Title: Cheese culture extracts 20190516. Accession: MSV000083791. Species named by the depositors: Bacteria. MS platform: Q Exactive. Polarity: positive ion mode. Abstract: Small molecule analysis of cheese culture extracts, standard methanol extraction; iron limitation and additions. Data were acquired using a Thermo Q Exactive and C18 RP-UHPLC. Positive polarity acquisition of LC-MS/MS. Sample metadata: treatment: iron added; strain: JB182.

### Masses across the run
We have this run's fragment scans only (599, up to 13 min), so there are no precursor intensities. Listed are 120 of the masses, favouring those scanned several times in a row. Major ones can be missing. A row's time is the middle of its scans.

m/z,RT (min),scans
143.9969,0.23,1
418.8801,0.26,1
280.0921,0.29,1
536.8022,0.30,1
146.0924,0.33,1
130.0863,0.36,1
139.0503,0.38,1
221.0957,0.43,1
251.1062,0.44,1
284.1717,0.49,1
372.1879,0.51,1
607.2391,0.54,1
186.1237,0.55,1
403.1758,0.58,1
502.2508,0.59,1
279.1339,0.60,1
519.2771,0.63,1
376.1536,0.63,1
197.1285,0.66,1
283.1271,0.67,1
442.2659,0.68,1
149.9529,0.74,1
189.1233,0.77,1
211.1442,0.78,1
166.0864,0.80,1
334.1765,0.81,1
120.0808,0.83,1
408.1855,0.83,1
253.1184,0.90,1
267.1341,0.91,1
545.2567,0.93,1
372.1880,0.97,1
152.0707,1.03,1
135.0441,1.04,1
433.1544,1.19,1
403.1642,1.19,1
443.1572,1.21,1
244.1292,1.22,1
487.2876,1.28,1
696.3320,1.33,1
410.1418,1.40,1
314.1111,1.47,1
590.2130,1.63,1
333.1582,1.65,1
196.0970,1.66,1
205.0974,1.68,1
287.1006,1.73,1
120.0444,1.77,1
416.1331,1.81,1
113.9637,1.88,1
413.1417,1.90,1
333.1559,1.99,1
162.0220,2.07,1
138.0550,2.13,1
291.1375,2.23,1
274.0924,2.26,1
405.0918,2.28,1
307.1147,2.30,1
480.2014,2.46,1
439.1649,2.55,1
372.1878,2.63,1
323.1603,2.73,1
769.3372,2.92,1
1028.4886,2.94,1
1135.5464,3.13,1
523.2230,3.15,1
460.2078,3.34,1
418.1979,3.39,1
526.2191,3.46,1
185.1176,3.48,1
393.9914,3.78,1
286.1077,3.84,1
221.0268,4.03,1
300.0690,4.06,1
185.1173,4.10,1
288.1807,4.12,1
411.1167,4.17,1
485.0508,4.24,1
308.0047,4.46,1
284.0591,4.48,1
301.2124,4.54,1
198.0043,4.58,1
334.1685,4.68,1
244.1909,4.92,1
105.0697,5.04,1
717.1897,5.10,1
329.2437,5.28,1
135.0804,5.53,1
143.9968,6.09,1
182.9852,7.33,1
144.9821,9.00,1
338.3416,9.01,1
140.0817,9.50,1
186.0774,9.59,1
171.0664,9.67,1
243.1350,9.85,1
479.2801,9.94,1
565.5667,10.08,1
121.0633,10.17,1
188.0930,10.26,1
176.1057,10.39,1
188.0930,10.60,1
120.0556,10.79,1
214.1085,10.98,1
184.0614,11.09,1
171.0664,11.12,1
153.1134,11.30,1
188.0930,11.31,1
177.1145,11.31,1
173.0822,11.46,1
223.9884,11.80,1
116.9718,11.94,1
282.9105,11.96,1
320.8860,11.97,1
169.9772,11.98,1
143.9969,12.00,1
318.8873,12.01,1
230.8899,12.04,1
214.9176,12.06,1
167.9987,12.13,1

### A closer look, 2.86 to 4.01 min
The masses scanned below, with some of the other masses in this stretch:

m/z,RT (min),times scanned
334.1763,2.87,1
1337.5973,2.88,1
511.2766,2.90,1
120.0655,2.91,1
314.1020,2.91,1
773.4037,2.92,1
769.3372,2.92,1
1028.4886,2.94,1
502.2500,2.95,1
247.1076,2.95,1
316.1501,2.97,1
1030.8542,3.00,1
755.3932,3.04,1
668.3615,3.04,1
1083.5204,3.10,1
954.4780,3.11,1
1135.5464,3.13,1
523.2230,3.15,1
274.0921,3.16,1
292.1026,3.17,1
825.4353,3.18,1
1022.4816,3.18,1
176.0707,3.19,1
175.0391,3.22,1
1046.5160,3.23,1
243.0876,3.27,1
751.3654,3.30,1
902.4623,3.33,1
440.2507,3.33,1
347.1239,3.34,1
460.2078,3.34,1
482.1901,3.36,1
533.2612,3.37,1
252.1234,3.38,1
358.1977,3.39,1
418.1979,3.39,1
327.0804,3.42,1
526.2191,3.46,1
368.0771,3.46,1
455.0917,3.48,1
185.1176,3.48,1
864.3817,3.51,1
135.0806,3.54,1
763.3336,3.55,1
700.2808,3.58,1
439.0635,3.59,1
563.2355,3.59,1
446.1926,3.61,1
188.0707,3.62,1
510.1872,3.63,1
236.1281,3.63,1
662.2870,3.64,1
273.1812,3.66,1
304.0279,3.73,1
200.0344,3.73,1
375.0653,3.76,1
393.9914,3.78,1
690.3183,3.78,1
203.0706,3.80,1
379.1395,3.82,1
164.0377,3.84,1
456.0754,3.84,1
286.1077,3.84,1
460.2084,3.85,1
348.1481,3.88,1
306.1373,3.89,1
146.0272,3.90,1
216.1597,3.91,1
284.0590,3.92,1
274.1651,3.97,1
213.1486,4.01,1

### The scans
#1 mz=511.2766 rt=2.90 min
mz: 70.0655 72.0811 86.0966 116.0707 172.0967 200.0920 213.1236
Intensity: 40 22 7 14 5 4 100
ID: Small ions: 116.0707 C5H10NO2+, 86.0966 C5H12N+, 72.0811 C4H10N+, 70.0655 C4H8N+. Candidate ion formulas, none certain: C24H39N4O8+ 0.27.

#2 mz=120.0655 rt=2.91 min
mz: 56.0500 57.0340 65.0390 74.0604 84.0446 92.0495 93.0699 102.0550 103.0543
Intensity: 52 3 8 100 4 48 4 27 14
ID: C4H10NO3+; most likely C4H9NO3 as [M+H]+. No structure assigned. Estimated probability 0.97. Class: Carboxylic acids and derivatives.
Candidates for C4H9NO3 [M+H]+, with the chance of each: threonine, CC(O)C(N)C(=O)O: 16%; none of these: 84%
Assigned peaks: 56.0500 C3H6N+; 74.0604 C3H8NO+; 84.0446 C4H6NO+; 102.0550 C4H8NO2+

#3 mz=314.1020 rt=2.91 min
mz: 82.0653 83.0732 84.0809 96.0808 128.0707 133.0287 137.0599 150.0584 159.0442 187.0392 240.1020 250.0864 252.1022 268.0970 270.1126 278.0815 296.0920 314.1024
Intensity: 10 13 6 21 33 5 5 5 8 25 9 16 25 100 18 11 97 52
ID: C17H16NO5+; most likely C17H15NO5 as [M+H]+. No structure assigned. Estimated probability 0.94.
Assigned peaks: 82.0653 C5H8N+; 84.0809 C5H10N+; 96.0808 C6H10N+; 128.0707 C6H10NO2+; 133.0287 C8H5O2+; 137.0599 C8H9O2+; 159.0442 C10H7O2+; 187.0392 C11H7O3+; 240.1020 C15H14NO2+; 250.0864 C16H12NO2+; 252.1022 C16H14NO2+; 268.0970 C16H14NO3+; 270.1126 C16H16NO3+; 278.0815 C17H12NO3+; 296.0920 C17H14NO4+; 314.1024 C17H16NO5+ precursor

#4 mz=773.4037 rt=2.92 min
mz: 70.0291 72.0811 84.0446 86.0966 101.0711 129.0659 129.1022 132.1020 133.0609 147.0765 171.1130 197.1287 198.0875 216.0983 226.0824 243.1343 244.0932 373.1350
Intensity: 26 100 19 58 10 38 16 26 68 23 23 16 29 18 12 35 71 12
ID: C33H57N8O13+; most likely C33H56N8O13 as [M+H]+. No structure assigned. Estimated probability 0.91.
Assigned peaks: 70.0291 C3H4NO+; 72.0811 C4H10N+; 84.0446 C4H6NO+; 86.0966 C5H12N+; 101.0711 C4H9N2O+; 129.0659 C5H9N2O2+; 129.1022 C6H13N2O+; 132.1020 C6H14NO2+; 133.0609 C4H9N2O3+; 147.0765 C5H11N2O3+; 171.1130 C8H15N2O2+; 197.1287 C10H17N2O2+; 198.0875 C8H12N3O3+; 216.0983 C8H14N3O4+; 226.0824 C9H12N3O4+; 243.1343 C11H19N2O4+; 244.0932 C9H14N3O5+

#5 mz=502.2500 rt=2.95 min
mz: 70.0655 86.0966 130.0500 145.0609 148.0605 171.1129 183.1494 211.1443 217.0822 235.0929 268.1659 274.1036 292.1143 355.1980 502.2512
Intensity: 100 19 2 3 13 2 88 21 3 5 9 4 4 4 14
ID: C21H36N5O9+; most likely C21H35N5O9 as [M+H]+. No structure assigned. Estimated probability 1.00. Class: Polypeptides.
Candidates for C21H35N5O9 [M+H]+, with the chance of each: CCC(C)C(NC(=O)C1CCCN1)C(=O)NCC(=O)NC(CO)C(=O)NC(CCC(=O)O)C(=O)O (in silico): 7%; CC(C)CC(NC(=O)C1CCCN1)C(=O)NCC(=O)NC(CO)C(=O)NC(CCC(=O)O)C(=O)O (in silico): 3%; none of these: 90%
Assigned peaks: 70.0655 C4H8N+; 86.0966 C5H12N+; 148.0605 C5H10NO4+; 183.1494 C10H19N2O+; 211.1443 C11H19N2O2+; 235.0929 C8H15N2O6+; 268.1659 C13H22N3O3+; 292.1143 C10H18N3O7+; 502.2512 C21H36N5O9+ precursor

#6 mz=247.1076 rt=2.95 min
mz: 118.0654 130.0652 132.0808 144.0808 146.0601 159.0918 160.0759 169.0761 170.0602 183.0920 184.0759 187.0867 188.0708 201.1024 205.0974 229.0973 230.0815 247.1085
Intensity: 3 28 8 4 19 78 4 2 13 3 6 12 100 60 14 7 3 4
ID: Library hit: N-Acetyltryptophan; C13H14N2O3; [M+H]+; CC(=O)NC(Cc1c[nH]c2ccccc12)C(=O)O. Compound class: Organic acids and derivatives / Carboxylic acids and derivatives.
Assigned peaks: 118.0654 C8H8N+ from *c1c[nH]c2ccccc12; 130.0652 C9H8N+ indolylmethyl (quinolinium); 132.0808 C9H10N+ from *Cc1c[nH]c2ccccc12; 144.0808 C10H10N+; 146.0601 C9H8NO+; 159.0918 C10H11N2+ tryptophan immonium; 160.0759 C10H10NO+; 169.0761 C11H9N2+; 170.0602 C11H8NO+; 183.0920 C12H11N2+; 184.0759 C12H10NO+; 187.0867 C11H11N2O+; 188.0708 C11H10NO2+ from *C(Cc1c[nH]c2ccccc12)C(=O)O; 201.1024 C12H13N2O+; 205.0974 C11H13N2O2+; 229.0973 C13H13N2O2+; 230.0815 C13H12NO3+; 247.1085 C13H15N2O3+ precursor

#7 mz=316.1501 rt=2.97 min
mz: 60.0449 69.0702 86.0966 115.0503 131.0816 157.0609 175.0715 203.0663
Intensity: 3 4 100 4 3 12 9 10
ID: Best ion formula, uncertain: C13H22N3O6+. Estimated probability 0.51.
Assigned peaks: 86.0966 C5H12N+; 115.0503 C4H7N2O2+; 157.0609 C6H9N2O3+; 175.0715 C6H11N2O4+; 203.0663 C7H11N2O5+

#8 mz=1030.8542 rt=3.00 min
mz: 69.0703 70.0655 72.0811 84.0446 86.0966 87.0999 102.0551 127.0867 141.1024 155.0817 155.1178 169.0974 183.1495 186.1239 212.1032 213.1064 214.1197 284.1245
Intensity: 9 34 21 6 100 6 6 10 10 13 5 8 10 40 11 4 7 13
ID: Small ions: 169.0974 C8H13N2O2+, 155.0817 C7H11N2O2+, 141.1024 C7H13N2O+, 127.0867 C6H11N2O+, 102.0551 C4H8NO2+, 86.0966 C5H12N+, 84.0446 C4H6NO+, 72.0811 C4H10N+, 70.0655 C4H8N+, 69.0703 C5H9+.

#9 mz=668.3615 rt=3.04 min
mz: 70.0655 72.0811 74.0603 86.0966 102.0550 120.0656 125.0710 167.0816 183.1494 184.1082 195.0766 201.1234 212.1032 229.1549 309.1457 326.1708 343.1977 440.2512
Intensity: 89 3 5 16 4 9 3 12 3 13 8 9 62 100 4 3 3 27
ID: C30H50N7O10+; most likely C30H49N7O10 as [M+H]+. No structure assigned. Estimated probability 1.00.
Assigned peaks: 70.0655 C4H8N+; 74.0603 C3H8NO+; 86.0966 C5H12N+; 102.0550 C4H8NO2+; 120.0656 C4H10NO3+; 167.0816 C8H11N2O2+; 184.1082 C8H14N3O2+; 195.0766 C9H11N2O3+; 201.1234 C9H17N2O3+; 212.1032 C9H14N3O3+; 229.1549 C11H21N2O3+; 440.2512 C20H34N5O6+

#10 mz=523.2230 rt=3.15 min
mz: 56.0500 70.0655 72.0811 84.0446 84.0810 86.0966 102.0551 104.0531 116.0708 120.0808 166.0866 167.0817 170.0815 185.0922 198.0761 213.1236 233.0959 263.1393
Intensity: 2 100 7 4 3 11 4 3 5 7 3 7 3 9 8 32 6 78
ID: Composition C24H35N4O7S+; not identified further. Estimated probability 1.00. Class: Carboxylic acids and derivatives.
Assigned peaks: 70.0655 C4H8N+; 72.0811 C4H10N+; 84.0446 C4H6NO+; 86.0966 C5H12N+; 116.0708 C5H10NO2+; 120.0808 C8H10N+; 167.0817 C8H11N2O2+; 185.0922 C8H13N2O3+; 198.0761 C9H12NO4+; 213.1236 C10H17N2O3+; 263.1393 C14H19N2O3+

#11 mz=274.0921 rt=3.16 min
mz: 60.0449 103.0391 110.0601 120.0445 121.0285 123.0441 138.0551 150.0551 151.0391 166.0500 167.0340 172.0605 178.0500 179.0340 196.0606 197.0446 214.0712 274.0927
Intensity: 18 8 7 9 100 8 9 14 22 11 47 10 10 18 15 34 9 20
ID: Composition C11H16NO7+; not identified further. Estimated probability 1.00. Class: Organooxygen compounds.
Assigned peaks: 60.0449 C2H6NO+; 103.0391 C4H7O3+; 110.0601 C6H8NO+; 120.0445 C7H6NO+; 121.0285 C7H5O2+; 123.0441 C7H7O2+; 138.0551 C7H8NO2+; 150.0551 C8H8NO2+; 151.0391 C8H7O3+; 166.0500 C8H8NO3+; 167.0340 C8H7O4+; 172.0605 C7H10NO4+; 178.0500 C9H8NO3+; 179.0340 C9H7O4+; 196.0606 C9H10NO4+; 197.0446 C9H9O5+; 214.0712 C9H12NO5+; 274.0927 C11H16NO7+ precursor

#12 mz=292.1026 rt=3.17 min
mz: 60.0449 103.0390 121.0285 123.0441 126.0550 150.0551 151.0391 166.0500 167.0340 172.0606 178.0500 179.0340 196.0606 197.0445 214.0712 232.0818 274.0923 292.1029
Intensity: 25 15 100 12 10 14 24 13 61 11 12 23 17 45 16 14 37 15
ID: C11H19NO9, seen as [M+H-H2O]+. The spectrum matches N-acetylneuraminate, CC(=O)NC1C(O)CC(O)(C(=O)O)OC1C(O)C(O)CO (MSI level 2). Class: Organooxygen compounds.
Assigned peaks: 60.0449 C2H6NO+; 103.0390 C4H7O3+; 121.0285 C7H5O2+; 123.0441 C7H7O2+; 126.0550 C6H8NO2+; 150.0551 C8H8NO2+; 151.0391 C8H7O3+; 166.0500 C8H8NO3+; 167.0340 C8H7O4+; 172.0606 C7H10NO4+; 178.0500 C9H8NO3+; 179.0340 C9H7O4+; 196.0606 C9H10NO4+; 197.0445 C9H9O5+; 214.0712 C9H12NO5+; 232.0818 C9H14NO6+; 274.0923 C11H16NO7+; 292.1029 C11H18NO8+ precursor

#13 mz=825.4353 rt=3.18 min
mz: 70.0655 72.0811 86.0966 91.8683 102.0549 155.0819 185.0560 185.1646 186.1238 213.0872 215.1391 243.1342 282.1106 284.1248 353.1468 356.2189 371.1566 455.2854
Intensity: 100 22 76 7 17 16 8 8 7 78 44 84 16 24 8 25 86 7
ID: Small ions: 155.0819 C7H11N2O2+, 102.0549 C4H8NO2+, 86.0966 C5H12N+, 72.0811 C4H10N+, 70.0655 C4H8N+.

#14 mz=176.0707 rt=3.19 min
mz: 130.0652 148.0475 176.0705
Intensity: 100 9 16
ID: C10H10NO2+; most likely C10H9NO2 as [M+H]+. No structure assigned. Estimated probability 0.98.
Candidates for C10H9NO2 [M+H]+, with the chance of each: Indole-3-acetic acid, O=C(O)Cc1c[nH]c2ccccc12: 27%; none of these: 73%
Assigned peaks: 130.0652 C9H8N+; 176.0705 C10H10NO2+ precursor

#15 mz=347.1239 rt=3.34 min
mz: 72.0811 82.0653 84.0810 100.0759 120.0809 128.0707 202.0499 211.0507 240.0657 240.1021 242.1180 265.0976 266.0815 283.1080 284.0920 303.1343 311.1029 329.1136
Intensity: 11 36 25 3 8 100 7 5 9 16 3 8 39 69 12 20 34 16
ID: C17H19N2O6+; most likely C17H18N2O6 as [M+H]+. No structure assigned. Estimated probability 0.71.
Assigned peaks: 72.0811 C4H10N+; 82.0653 C5H8N+; 84.0810 C5H10N+; 120.0809 C8H10N+; 128.0707 C6H10NO2+; 202.0499 C11H8NO3+; 211.0507 C12H7N2O2+; 240.0657 C14H10NO3+; 240.1021 C15H14NO2+; 265.0976 C16H13N2O2+; 266.0815 C16H12NO3+; 283.1080 C16H15N2O3+; 284.0920 C16H14NO4+; 303.1343 C16H19N2O4+; 311.1029 C17H15N2O4+; 329.1136 C17H17N2O5+

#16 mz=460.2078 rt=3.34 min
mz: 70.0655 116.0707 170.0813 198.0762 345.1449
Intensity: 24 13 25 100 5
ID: C23H30N3O7+; most likely C23H29N3O7 as [M+H]+. No structure assigned. Estimated probability 1.00. Class: Polypeptides.
Candidates for C23H29N3O7 [M+H]+, with the chance of each: O=C(O)CCC(=O)N1CCCC1C(=O)NC(Cc1ccccc1)C(=O)N1CCCC1C(=O)O (in silico): 19%; none of these: 81%
Assigned peaks: 70.0655 C4H8N+; 116.0707 C5H10NO2+; 170.0813 C8H12NO3+; 198.0762 C9H12NO4+; 345.1449 C18H21N2O5+

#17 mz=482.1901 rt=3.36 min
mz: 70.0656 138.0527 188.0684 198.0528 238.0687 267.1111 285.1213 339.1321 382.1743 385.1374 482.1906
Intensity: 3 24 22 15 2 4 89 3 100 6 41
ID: Appears at about the same time as scan 16, and together they fit one molecule, C23H29N3O7, as [M+H]+ there and [M+Na]+ here. The ion is then C23H29N3NaO7+.
Candidates for C23H29N3O7 [M+Na]+, with the chance of each: O=C(O)CCC(=O)N1CCCC1C(=O)NC(Cc1ccccc1)C(=O)N1CCCC1C(=O)O (in silico): 17%; none of these: 83%
Assigned peaks: 138.0527 C5H9NNaO2+; 188.0684 C9H11NNaO2+; 198.0528 C10H9NNaO2+; 285.1213 C14H18N2NaO3+; 382.1743 C19H25N3NaO4+; 385.1374 C18H22N2NaO6+; 482.1906 C23H29N3NaO7+ precursor

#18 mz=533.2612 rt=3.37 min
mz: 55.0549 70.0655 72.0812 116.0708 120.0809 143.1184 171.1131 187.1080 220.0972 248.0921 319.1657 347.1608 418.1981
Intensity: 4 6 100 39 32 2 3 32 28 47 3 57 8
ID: C26H37N4O8+; most likely C26H36N4O8 as [M+H]+. No structure assigned. Estimated probability 1.00. Class: Polypeptides.
Candidates for C26H36N4O8 [M+H]+, with the chance of each: CC(NC(=O)C(NC(=O)C(Cc1ccccc1)NC(=O)CCC(=O)O)C(C)C)C(=O)N1CCCC1C(=O)O (in silico): 21%; none of these: 79%
Assigned peaks: 70.0655 C4H8N+; 72.0812 C4H10N+; 116.0708 C5H10NO2+; 120.0809 C8H10N+; 187.1080 C8H15N2O3+; 220.0972 C12H14NO3+; 248.0921 C13H14NO4+; 347.1608 C18H23N2O5+; 418.1981 C21H28N3O6+

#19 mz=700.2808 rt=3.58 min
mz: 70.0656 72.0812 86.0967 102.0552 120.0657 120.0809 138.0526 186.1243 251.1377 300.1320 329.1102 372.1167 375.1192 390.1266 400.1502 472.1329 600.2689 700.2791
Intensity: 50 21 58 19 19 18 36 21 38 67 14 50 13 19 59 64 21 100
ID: Small ions: 120.0809 C8H10N+, 120.0657 C4H10NO3+, 102.0552 C4H8NO2+, 86.0967 C5H12N+, 72.0812 C4H10N+, 70.0656 C4H8N+.

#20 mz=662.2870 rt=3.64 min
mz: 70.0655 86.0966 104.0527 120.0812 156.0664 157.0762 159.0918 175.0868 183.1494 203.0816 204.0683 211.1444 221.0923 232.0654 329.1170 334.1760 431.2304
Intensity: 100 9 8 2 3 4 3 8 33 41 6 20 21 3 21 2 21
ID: Small ions: 86.0966 C5H12N+, 70.0655 C4H8N+.

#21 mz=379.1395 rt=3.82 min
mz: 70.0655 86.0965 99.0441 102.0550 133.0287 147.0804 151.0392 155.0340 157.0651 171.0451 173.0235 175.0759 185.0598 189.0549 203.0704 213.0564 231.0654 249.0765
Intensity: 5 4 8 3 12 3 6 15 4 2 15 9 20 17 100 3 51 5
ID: Small ions: 155.0340 C7H7O4+, 99.0441 C5H7O2+, 70.0655 C4H8N+.

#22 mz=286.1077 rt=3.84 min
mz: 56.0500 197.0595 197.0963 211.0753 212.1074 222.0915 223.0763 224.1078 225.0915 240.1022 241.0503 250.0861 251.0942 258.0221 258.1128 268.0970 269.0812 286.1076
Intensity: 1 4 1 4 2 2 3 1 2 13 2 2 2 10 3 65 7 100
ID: C16H16NO4+; most likely C16H15NO4 as [M+H]+. No structure assigned. Estimated probability 0.71.
Assigned peaks: 197.0595 C13H9O2+; 211.0753 C14H11O2+; 223.0763 C15H11O2+; 240.1022 C15H14NO2+; 258.1128 C15H16NO3+; 268.0970 C16H14NO3+; 269.0812 C16H13O4+; 286.1076 C16H16NO4+ precursor

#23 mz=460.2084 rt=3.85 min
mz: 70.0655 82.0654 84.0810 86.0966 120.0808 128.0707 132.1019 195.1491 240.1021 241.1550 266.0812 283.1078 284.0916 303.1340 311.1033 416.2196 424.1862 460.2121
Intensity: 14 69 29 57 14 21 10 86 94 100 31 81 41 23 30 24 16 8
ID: Ion C23H30N3O7+; neutral C23H29N3O7, RDBE 11; structure open.
Assigned peaks: 70.0655 C4H8N+; 82.0654 C5H8N+; 84.0810 C5H10N+; 86.0966 C5H12N+; 120.0808 C8H10N+; 128.0707 C6H10NO2+; 132.1019 C6H14NO2+; 195.1491 C11H19N2O+; 240.1021 C15H14NO2+; 241.1550 C12H21N2O3+; 266.0812 C16H12NO3+; 283.1078 C16H15N2O3+; 284.0916 C16H14NO4+; 303.1340 C16H19N2O4+; 311.1033 C17H15N2O4+; 416.2196 C22H30N3O5+; 424.1862 C23H26N3O5+; 460.2121 C23H30N3O7+ precursor

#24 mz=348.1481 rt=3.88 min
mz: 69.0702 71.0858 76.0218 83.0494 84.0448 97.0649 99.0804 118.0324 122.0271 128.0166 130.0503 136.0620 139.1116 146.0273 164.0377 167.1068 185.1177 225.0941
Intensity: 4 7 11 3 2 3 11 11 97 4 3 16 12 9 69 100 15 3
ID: C15H26NO6S+; most likely C15H25NO6S as [M+H]+. No structure assigned. Estimated probability 0.93. Class: Carboxylic acids and derivatives.
Assigned peaks: 71.0858 C5H11+; 76.0218 C2H6NS+; 99.0804 C6H11O+; 118.0324 C4H8NOS+; 122.0271 C3H8NO2S+; 139.1116 C9H15O+; 146.0273 C5H8NO2S+; 164.0377 C5H10NO3S+; 167.1068 C10H15O2+; 185.1177 C10H17O3+

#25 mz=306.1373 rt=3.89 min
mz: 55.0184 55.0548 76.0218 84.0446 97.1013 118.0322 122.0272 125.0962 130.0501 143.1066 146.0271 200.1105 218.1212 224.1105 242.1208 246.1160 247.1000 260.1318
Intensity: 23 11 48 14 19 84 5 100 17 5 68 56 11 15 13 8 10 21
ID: C13H24NO5S+; most likely C13H23NO5S as [M+H]+. No structure assigned. Estimated probability 0.97. Class: Carboxylic acids and derivatives.
Assigned peaks: 55.0184 C3H3O+; 55.0548 C4H7+; 76.0218 C2H6NS+; 84.0446 C4H6NO+; 97.1013 C7H13+; 118.0322 C4H8NOS+; 122.0272 C3H8NO2S+; 125.0962 C8H13O+; 130.0501 C5H8NO3+; 143.1066 C8H15O2+; 146.0271 C5H8NO2S+; 200.1105 C10H18NOS+; 218.1212 C10H20NO2S+; 224.1105 C12H18NOS+; 242.1208 C12H20NO2S+; 246.1160 C11H20NO3S+; 247.1000 C11H19O4S+; 260.1318 C12H22NO3S+

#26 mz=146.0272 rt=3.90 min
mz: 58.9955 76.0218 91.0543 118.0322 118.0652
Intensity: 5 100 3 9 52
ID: Composition C5H8NO2S+; not identified further. Estimated probability 0.99.
Candidates, with the chance of each: N-acetyl-l-cysteine, CC(=O)NC(CS)C(=O)O as [M+H-H2O]+: 34%; 2-methyl-4-(sulfanylmethyl)-4H-1,3-oxazol-5-one, CC1=NC(CS)C(=O)O1 as [M+H]+: 5%; none of these: 61%
Assigned peaks: 58.9955 C2H3S+; 76.0218 C2H6NS+; 118.0322 C4H8NOS+

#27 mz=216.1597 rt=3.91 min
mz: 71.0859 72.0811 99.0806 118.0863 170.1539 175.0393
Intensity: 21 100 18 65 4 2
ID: C11H22NO3+; most likely C11H21NO3 as [M+H]+. No structure assigned. Estimated probability 0.99. Class: Carboxylic acids and derivatives.
Assigned peaks: 71.0859 C5H11+; 72.0811 C4H10N+; 99.0806 C6H11O+; 118.0863 C5H12NO2+; 170.1539 C10H20NO+

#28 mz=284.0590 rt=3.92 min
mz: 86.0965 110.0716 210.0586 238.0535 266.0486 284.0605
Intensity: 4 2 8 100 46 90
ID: Best ion formula, uncertain: C12H14NO5S+. Estimated probability 0.70.
Assigned peaks: 210.0586 C10H12NO2S+; 238.0535 C11H12NO3S+; 266.0486 C12H12NO4S+; 284.0605 C12H14NO5S+ precursor

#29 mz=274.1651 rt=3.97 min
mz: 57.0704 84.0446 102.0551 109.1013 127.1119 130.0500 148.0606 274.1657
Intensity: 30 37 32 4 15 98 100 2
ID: C13H23NO5, seen as [M+H]+. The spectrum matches Glu-C8:0, CCCCCCCC(=O)NC(CCC(=O)O)C(=O)O (MSI level 2).
Assigned peaks: 57.0704 C4H9+ from *CCCC; 84.0446 C4H6NO+; 102.0551 C4H8NO2+; 109.1013 C8H13+; 127.1119 C8H15O+ from *C(=O)CCCCCCC; 130.0500 C5H8NO3+; 148.0606 C5H10NO4+ from *NC(CCC(=O)O)C(=O)O; 274.1657 C13H24NO5+ precursor

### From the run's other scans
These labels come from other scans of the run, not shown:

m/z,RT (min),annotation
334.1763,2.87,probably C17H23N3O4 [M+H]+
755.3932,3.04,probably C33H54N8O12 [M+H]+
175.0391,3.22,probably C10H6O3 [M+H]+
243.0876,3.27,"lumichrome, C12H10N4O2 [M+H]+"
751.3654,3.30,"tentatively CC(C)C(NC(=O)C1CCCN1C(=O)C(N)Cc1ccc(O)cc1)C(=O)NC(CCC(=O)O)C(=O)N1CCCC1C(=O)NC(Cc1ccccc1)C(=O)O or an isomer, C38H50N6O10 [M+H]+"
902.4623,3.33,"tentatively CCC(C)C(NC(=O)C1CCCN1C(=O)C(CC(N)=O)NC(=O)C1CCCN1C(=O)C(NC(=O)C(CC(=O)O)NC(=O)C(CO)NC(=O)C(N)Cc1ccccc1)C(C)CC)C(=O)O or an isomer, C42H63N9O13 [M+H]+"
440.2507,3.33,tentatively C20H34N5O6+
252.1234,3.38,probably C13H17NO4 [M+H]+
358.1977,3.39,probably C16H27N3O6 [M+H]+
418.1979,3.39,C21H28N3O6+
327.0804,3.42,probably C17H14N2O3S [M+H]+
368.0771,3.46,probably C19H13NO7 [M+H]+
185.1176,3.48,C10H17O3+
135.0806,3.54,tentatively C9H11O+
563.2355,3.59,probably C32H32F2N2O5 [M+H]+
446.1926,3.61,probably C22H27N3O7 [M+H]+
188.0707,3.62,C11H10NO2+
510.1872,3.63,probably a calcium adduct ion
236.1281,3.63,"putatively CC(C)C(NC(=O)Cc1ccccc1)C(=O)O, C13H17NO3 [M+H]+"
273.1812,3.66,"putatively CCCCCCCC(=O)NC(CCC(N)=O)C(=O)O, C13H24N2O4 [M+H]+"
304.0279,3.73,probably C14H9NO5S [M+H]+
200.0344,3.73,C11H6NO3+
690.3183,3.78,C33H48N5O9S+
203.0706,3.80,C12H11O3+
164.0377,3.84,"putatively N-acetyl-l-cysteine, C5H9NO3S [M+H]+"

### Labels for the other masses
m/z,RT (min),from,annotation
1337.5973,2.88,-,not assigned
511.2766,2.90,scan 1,not assigned
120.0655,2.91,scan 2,probably C4H9NO3 [M+H]+
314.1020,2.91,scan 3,probably C17H15NO5 [M+H]+
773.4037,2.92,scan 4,probably C33H56N8O13 [M+H]+
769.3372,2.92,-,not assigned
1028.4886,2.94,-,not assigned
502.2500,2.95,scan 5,probably C21H35N5O9 [M+H]+
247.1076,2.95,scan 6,"putatively N-Acetyltryptophan, C13H14N2O3 [M+H]+"
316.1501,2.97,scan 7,tentatively C13H22N3O6+
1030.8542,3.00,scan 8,not assigned
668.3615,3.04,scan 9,probably C30H49N7O10 [M+H]+
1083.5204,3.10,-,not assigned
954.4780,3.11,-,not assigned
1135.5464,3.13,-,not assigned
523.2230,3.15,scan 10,C24H35N4O7S+
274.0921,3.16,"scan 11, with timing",probably [M+H-2H2O]+ of the molecule that gives 292.1026 (putatively N-acetylneuraminate)
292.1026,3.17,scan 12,"putatively N-acetylneuraminate, C11H19NO9 [M+H-H2O]+"
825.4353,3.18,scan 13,not assigned
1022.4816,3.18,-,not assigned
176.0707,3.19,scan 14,probably C10H9NO2 [M+H]+
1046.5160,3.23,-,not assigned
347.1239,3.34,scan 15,probably C17H18N2O6 [M+H]+
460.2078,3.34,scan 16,probably C23H29N3O7 [M+H]+
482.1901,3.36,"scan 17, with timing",probably [M+Na]+ of the molecule that gives 460.2078 (C23H29N3O7)
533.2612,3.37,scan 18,probably C26H36N4O8 [M+H]+
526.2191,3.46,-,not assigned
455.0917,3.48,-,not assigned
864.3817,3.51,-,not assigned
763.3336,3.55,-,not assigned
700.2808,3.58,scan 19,not assigned
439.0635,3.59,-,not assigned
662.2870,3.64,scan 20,not assigned
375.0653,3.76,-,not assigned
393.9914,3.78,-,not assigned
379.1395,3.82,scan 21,not assigned
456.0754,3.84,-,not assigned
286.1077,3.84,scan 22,probably C16H15NO4 [M+H]+
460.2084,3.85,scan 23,C23H30N3O7+
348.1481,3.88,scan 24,probably C15H25NO6S [M+H]+
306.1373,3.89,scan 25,probably C13H23NO5S [M+H]+
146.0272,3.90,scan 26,C5H8NO2S+
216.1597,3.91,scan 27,probably C11H21NO3 [M+H]+
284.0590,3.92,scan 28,tentatively C12H14NO5S+
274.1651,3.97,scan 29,"putatively Glu-C8:0, C13H23NO5 [M+H]+"
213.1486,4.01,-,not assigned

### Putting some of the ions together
- At 3.17 min, 2 masses probably come from one molecule, putatively N-acetylneuraminate (C11H19NO9): 292.1026 [M+H-H2O]+ and 274.0921 [M+H-2H2O]+.
- At 3.34 min, 2 masses probably come from one molecule, C23H29N3O7: 460.2078 [M+H]+ and 482.1901 [M+Na]+.